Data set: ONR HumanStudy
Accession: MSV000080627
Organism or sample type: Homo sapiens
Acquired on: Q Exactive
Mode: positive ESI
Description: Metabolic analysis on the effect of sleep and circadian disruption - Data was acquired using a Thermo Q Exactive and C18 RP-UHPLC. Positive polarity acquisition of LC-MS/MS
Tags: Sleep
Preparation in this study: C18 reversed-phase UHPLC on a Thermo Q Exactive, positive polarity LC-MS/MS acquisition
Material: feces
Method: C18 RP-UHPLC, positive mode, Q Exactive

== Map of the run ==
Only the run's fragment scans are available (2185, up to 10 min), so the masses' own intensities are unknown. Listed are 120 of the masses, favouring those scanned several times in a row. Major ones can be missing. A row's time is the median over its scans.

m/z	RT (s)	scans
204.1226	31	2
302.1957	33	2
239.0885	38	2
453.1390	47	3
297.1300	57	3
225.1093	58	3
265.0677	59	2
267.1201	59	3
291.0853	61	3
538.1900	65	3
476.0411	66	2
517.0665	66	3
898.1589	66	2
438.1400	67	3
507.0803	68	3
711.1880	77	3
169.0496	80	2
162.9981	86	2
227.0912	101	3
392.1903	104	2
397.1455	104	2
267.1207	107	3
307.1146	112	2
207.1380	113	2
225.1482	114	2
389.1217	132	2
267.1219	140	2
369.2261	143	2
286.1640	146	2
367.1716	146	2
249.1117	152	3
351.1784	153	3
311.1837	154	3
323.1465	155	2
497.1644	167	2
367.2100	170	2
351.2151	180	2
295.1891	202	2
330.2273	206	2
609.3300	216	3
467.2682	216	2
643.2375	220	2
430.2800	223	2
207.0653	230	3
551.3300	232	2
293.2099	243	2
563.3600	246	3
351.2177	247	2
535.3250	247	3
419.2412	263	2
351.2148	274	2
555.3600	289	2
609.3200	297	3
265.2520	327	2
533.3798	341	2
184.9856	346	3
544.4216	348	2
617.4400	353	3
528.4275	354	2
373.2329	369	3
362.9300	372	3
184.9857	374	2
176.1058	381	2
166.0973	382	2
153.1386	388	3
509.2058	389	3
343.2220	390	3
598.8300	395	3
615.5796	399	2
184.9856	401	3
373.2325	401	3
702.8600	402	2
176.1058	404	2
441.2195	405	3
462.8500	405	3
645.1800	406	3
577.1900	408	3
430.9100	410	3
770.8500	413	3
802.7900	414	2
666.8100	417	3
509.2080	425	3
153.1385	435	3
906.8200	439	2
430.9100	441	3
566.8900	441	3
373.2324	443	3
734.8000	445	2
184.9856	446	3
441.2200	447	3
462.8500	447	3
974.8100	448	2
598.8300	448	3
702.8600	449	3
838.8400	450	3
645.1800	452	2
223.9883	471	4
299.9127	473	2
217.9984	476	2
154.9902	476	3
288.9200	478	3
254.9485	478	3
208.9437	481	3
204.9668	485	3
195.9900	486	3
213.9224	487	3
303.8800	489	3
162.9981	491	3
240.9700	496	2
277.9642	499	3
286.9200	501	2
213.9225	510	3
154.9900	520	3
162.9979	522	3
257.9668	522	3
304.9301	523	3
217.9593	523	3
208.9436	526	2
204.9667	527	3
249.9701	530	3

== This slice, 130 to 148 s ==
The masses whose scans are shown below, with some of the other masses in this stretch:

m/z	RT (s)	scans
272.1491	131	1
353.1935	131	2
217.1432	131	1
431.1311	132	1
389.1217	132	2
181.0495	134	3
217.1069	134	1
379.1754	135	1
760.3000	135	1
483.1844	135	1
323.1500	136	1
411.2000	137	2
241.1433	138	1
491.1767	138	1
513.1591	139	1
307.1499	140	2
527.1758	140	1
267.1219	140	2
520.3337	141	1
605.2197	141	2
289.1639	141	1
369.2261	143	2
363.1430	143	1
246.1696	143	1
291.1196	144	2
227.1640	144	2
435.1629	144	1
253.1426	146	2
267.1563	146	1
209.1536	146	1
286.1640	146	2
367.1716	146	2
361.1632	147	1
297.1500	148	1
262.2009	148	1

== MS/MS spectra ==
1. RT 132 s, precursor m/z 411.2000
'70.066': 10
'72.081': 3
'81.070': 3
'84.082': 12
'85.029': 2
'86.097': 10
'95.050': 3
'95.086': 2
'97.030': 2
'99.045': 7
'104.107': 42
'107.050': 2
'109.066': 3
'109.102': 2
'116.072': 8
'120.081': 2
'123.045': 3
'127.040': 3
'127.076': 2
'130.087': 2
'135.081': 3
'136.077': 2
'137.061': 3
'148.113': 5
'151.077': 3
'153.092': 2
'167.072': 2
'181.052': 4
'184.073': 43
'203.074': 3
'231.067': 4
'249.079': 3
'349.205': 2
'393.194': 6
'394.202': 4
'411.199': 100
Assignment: Small ions: 116.072 C5H10NO2+, 104.107 C5H14NO+, 86.097 C5H12N+, 84.082 C5H10N+, 70.066 C4H8N+.

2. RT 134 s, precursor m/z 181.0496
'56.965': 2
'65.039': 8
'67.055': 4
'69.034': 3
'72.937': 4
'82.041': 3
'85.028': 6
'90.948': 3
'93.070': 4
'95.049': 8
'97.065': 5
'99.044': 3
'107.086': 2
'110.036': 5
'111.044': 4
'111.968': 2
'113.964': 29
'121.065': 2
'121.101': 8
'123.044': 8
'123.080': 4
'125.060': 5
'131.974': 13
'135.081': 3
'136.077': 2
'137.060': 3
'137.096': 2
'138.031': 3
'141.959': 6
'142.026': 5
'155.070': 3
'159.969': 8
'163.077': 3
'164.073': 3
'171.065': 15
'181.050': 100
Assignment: Neutral losses: CO2 to 137.060, C3H2O3 to 95.049. Assigned ions: 123.044 C7H7O2+, 95.049 C6H7O+, 85.028 C4H5O2+, 65.039 C5H5+. Ion formula C9H9O4+; adduct and structure open. May be an in-source fragment.

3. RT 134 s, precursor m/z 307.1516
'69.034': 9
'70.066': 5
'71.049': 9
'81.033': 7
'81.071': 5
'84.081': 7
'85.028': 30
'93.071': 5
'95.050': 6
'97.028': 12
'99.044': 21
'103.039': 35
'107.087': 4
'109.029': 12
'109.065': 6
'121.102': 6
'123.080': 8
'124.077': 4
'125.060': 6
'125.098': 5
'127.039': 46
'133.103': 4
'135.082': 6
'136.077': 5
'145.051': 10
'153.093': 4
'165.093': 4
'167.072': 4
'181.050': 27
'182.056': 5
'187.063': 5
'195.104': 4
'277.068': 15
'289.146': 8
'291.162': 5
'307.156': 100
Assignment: Small ions: 121.102 C9H13+, 103.039 C4H7O3+, 95.050 C6H7O+, 85.028 C4H5O2+, 84.081 C5H10N+.

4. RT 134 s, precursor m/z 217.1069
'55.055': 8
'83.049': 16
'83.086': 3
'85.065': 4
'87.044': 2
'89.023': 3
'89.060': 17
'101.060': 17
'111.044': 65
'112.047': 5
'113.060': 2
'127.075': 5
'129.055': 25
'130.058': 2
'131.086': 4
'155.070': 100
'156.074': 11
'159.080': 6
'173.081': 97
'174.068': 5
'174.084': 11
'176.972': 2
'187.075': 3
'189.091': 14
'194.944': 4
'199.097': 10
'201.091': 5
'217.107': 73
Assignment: Neutral losses: H2O to 199.097. Peaks explained: 173.081 C8H13O4+, 155.070 C8H11O3+, 129.055 C6H9O3+, 111.044 C6H7O2+. [M+H]+ of C10H16O5; best candidate, uncertain: Lactone G (AA-DEG), O=C1CCCCC(=O)OCCOCCO1. Estimated probability 0.62.
Ranked candidates for C10H16O5 [M+H]+:
0.62 Lactone G (AA-DEG), O=C1CCCCC(=O)OCCOCCO1
0.38 none of these

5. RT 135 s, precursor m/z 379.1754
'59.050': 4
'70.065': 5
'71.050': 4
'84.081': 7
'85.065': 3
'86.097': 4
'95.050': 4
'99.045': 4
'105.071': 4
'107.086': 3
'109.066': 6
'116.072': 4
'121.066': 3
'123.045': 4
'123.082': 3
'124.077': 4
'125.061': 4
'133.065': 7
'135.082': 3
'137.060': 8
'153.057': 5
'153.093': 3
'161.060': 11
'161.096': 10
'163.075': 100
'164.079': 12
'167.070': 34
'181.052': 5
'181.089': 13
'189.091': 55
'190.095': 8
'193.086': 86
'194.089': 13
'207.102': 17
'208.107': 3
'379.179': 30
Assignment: Ion formula probably C20H27O7+. This ion alone may not settle the call. Estimated probability 0.85.

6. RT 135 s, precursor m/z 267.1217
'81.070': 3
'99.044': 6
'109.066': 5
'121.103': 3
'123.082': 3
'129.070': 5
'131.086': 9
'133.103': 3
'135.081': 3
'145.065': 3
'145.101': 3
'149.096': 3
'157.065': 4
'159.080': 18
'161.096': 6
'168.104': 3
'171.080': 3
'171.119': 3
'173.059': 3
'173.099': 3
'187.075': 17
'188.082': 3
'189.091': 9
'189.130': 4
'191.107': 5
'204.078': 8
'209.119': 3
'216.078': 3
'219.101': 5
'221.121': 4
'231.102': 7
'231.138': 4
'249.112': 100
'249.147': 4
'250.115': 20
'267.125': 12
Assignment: Peaks explained: 249.112 C14H17O4+, 231.102 C14H15O3+, 189.091 C12H13O2+, 187.075 C12H11O2+, 159.080 C11H11O+, 131.086 C10H11+. Likely formula C14H18O5 ([M+H]+, ion C14H19O5+). Estimated probability 0.94.

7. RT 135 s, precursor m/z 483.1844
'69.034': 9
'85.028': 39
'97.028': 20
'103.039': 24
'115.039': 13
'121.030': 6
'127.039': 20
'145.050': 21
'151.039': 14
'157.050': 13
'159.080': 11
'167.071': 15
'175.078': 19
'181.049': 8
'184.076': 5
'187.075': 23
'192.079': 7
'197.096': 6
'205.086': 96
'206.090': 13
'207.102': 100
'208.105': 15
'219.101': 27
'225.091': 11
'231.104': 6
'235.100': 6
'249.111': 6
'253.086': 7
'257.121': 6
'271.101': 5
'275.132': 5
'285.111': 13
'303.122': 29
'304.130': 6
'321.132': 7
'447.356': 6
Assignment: Neutral losses: C6H12O6 to 303.122, C12H20O10 to 159.080. Small ions: 115.039 C5H7O3+, 103.039 C4H7O3+, 85.028 C4H5O2+.

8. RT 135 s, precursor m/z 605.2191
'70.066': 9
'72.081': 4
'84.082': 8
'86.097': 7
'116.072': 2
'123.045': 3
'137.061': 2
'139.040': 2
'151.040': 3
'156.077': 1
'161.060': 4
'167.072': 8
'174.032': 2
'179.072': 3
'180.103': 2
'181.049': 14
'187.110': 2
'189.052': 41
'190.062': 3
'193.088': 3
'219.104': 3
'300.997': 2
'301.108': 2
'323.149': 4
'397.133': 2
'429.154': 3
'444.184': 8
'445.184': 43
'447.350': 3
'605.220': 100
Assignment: Small ions: 123.045 C7H7O2+, 86.097 C5H12N+, 84.082 C5H10N+, 72.081 C4H10N+, 70.066 C4H8N+.

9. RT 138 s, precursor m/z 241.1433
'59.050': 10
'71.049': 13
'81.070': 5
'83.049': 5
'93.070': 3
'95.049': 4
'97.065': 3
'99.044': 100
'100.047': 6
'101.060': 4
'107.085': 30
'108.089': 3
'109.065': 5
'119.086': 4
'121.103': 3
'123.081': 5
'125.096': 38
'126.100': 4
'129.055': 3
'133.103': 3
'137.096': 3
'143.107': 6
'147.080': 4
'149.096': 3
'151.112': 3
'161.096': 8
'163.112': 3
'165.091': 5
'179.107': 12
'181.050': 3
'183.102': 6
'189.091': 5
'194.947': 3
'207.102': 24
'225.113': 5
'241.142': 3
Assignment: Fragment formulas: 107.085 C8H11+, 99.044 C5H7O2+. Likely formula C13H20O4 ([M+H]+, ion C13H21O4+). Estimated probability 0.85.
Ranked candidates for C13H20O4 [M+H]+:
0.13 6,6-dimethylundecane-2,5,7,10-tetrone, CC(=O)CCC(=O)C(C)(C)C(=O)CCC(C)=O (in silico)
0.08 tridecane-2,5,9,12-tetrone, CC(=O)CCC(=O)CCCC(=O)CCC(C)=O
0.03 CC12CCC3(OO1)C(C)(C)CCC(=O)C3(C)O2
0.76 none of these

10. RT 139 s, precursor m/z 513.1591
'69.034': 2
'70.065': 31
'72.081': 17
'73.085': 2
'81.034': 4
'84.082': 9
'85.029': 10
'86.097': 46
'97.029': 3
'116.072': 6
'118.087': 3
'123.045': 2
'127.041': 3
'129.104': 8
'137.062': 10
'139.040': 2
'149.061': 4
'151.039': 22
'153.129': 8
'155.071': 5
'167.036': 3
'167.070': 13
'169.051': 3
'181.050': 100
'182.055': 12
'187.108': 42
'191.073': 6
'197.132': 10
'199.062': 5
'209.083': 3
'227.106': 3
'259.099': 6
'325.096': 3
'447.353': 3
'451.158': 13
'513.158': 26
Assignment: Small ions: 86.097 C5H12N+, 85.029 C4H5O2+, 84.082 C5H10N+, 72.081 C4H10N+, 70.065 C4H8N+.

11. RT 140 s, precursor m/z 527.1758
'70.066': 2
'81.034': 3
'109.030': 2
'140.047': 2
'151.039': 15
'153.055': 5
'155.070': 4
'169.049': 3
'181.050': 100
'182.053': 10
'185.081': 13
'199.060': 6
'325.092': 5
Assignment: Assigned ions: 185.081 C9H13O4+, 181.050 C9H9O4+, 151.039 C8H7O3+. [M+H]+ of C24H30O13; a weak lead is COc1cc(C(=O)OCC2OC(Oc3cc(OC)c(OC)c(OC)c3)C(O)C(O)C2O)cc(OC)c1O or something close to it. Estimated probability 0.53.
Ranked candidates for C24H30O13 [M+H]+:
0.12 COc1cc(C(=O)OCC2OC(Oc3cc(OC)c(OC)c(OC)c3)C(O)C(O)C2O)cc(OC)c1O
0.04 COc1cc(OC)c(OC2OC(COC(=O)c3cc(OC)c(O)c(OC)c3)C(O)C(O)C2O)c(OC)c1 (in silico)
0.84 none of these

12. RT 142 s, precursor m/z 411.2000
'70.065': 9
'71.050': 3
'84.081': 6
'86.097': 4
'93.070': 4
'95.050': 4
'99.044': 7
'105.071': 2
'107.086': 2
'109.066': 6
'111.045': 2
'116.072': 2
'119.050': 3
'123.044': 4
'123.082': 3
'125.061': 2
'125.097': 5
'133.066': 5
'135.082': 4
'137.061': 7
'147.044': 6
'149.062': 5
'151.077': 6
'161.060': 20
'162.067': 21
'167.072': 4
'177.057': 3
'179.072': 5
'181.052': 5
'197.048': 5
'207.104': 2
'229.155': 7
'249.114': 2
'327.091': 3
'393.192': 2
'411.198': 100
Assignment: Small ions: 109.066 C7H9O+, 95.050 C6H7O+, 86.097 C5H12N+, 84.081 C5H10N+, 70.065 C4H8N+.

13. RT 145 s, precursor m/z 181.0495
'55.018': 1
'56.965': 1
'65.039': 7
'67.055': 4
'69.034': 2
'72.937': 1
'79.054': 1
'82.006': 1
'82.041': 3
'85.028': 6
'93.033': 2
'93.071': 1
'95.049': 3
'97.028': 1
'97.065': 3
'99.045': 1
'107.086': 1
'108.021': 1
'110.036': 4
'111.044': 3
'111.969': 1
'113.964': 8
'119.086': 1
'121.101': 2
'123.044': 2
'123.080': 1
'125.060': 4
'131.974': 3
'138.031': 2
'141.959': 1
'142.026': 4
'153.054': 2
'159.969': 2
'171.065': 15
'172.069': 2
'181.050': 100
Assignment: Neutral losses: CO to 153.054, C3H2O3 to 95.049. Fragment formulas: 85.028 C4H5O2+, 65.039 C5H5+. Ion formula C9H9O4+; adduct and structure open. May be an in-source fragment. Estimated probability 1.00.

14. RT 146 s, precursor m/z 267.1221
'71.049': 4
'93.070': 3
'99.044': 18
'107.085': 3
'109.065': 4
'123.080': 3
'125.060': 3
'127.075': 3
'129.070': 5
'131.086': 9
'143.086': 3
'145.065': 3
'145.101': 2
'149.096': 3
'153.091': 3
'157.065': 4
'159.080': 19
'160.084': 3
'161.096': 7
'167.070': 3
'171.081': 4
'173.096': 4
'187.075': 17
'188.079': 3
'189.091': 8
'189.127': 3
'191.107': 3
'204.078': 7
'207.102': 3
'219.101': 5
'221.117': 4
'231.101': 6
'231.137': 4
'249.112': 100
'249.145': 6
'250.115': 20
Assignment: Fragment formulas: 249.112 C14H17O4+, 187.075 C12H11O2+, 159.080 C11H11O+, 99.044 C5H7O2+. Ion formula C14H19O5+; adduct and structure open. Estimated probability 1.00.

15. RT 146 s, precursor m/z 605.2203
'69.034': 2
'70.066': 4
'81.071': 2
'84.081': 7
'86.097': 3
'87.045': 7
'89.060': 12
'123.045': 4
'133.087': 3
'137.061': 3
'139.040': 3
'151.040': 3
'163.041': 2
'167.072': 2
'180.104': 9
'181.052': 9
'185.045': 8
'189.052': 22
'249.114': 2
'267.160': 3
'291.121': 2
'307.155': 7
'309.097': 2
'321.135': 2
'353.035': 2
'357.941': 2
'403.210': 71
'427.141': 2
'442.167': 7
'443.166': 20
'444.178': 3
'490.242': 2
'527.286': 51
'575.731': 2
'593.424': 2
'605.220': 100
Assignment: Neutral losses: C6H10O5 to 443.166. Assigned product ions: 189.052 C9H10NaO3+, 185.045 C8H9O5+, 89.060 C4H9O2+. [M+Na]+ of C28H38O13; a weak lead is Tortoside B (Manglieside E), COc1cc(C2OCC(Cc3cc(OC)c(OC4OC(CO)C(O)C(O)C4O)c(OC)c3)C2CO)cc(OC)c1O or something close to it. Estimated probability 0.51.

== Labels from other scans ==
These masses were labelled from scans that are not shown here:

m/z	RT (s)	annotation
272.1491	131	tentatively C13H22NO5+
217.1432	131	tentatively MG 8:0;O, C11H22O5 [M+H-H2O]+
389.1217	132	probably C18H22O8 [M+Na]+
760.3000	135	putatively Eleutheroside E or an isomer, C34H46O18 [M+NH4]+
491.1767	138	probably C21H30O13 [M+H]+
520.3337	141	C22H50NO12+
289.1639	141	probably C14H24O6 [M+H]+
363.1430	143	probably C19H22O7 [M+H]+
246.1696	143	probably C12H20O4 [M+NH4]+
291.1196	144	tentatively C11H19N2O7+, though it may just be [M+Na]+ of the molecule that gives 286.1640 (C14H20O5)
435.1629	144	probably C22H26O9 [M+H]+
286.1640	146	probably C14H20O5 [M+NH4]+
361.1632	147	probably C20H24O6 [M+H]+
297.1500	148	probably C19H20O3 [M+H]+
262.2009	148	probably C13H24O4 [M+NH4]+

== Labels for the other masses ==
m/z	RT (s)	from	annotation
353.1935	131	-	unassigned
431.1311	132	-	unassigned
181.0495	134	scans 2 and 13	probably C9H9O4+
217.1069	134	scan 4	tentatively Lactone G (AA-DEG), C10H16O5 [M+H]+, usually a lab contaminant
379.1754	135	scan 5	tentatively C20H27O7+
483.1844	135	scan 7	unassigned
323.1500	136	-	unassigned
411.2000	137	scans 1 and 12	unassigned
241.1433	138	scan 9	probably C13H20O4 [M+H]+
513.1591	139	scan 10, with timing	probably [M+Na]+ of the molecule that gives 491.1767 (C21H30O13)
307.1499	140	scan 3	unassigned
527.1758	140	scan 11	tentatively COc1cc(C(=O)OCC2OC(Oc3cc(OC)c(OC)c(OC)c3)C(O)C(O)C2O)cc(OC)c1O or an isomer, C24H30O13 [M+H]+
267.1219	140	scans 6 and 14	probably C14H18O5 [M+H]+
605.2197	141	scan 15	tentatively Tortoside B (Manglieside E) or an isomer, C28H38O13 [M+Na]+
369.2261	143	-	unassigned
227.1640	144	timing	probably [M+H-H2O]+ of the molecule that gives 262.2009 (C13H24O4)
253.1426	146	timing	probably [M+H-2H2O]+ of the molecule that gives 289.1639 (C14H24O6)
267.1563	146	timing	probably [M+Na]+ of the molecule that gives 262.2009 (C13H24O4)
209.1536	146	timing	probably [M+H-2H2O]+ of the molecule that gives 262.2009 (C13H24O4)
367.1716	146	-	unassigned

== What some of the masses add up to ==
- At 138 s, 2 masses probably come from one molecule, C21H30O13: 491.1767 [M+H]+ and 513.1591 [M+Na]+.
- At 141 s, 2 masses probably come from one molecule, C14H24O6: 289.1639 [M+H]+ and 253.1426 [M+H-2H2O]+.
- At 148 s, 4 masses probably come from one molecule, C13H24O4: 262.2009 [M+NH4]+, 267.1563 [M+Na]+, 227.1640 [M+H-H2O]+ and 209.1536 [M+H-2H2O]+.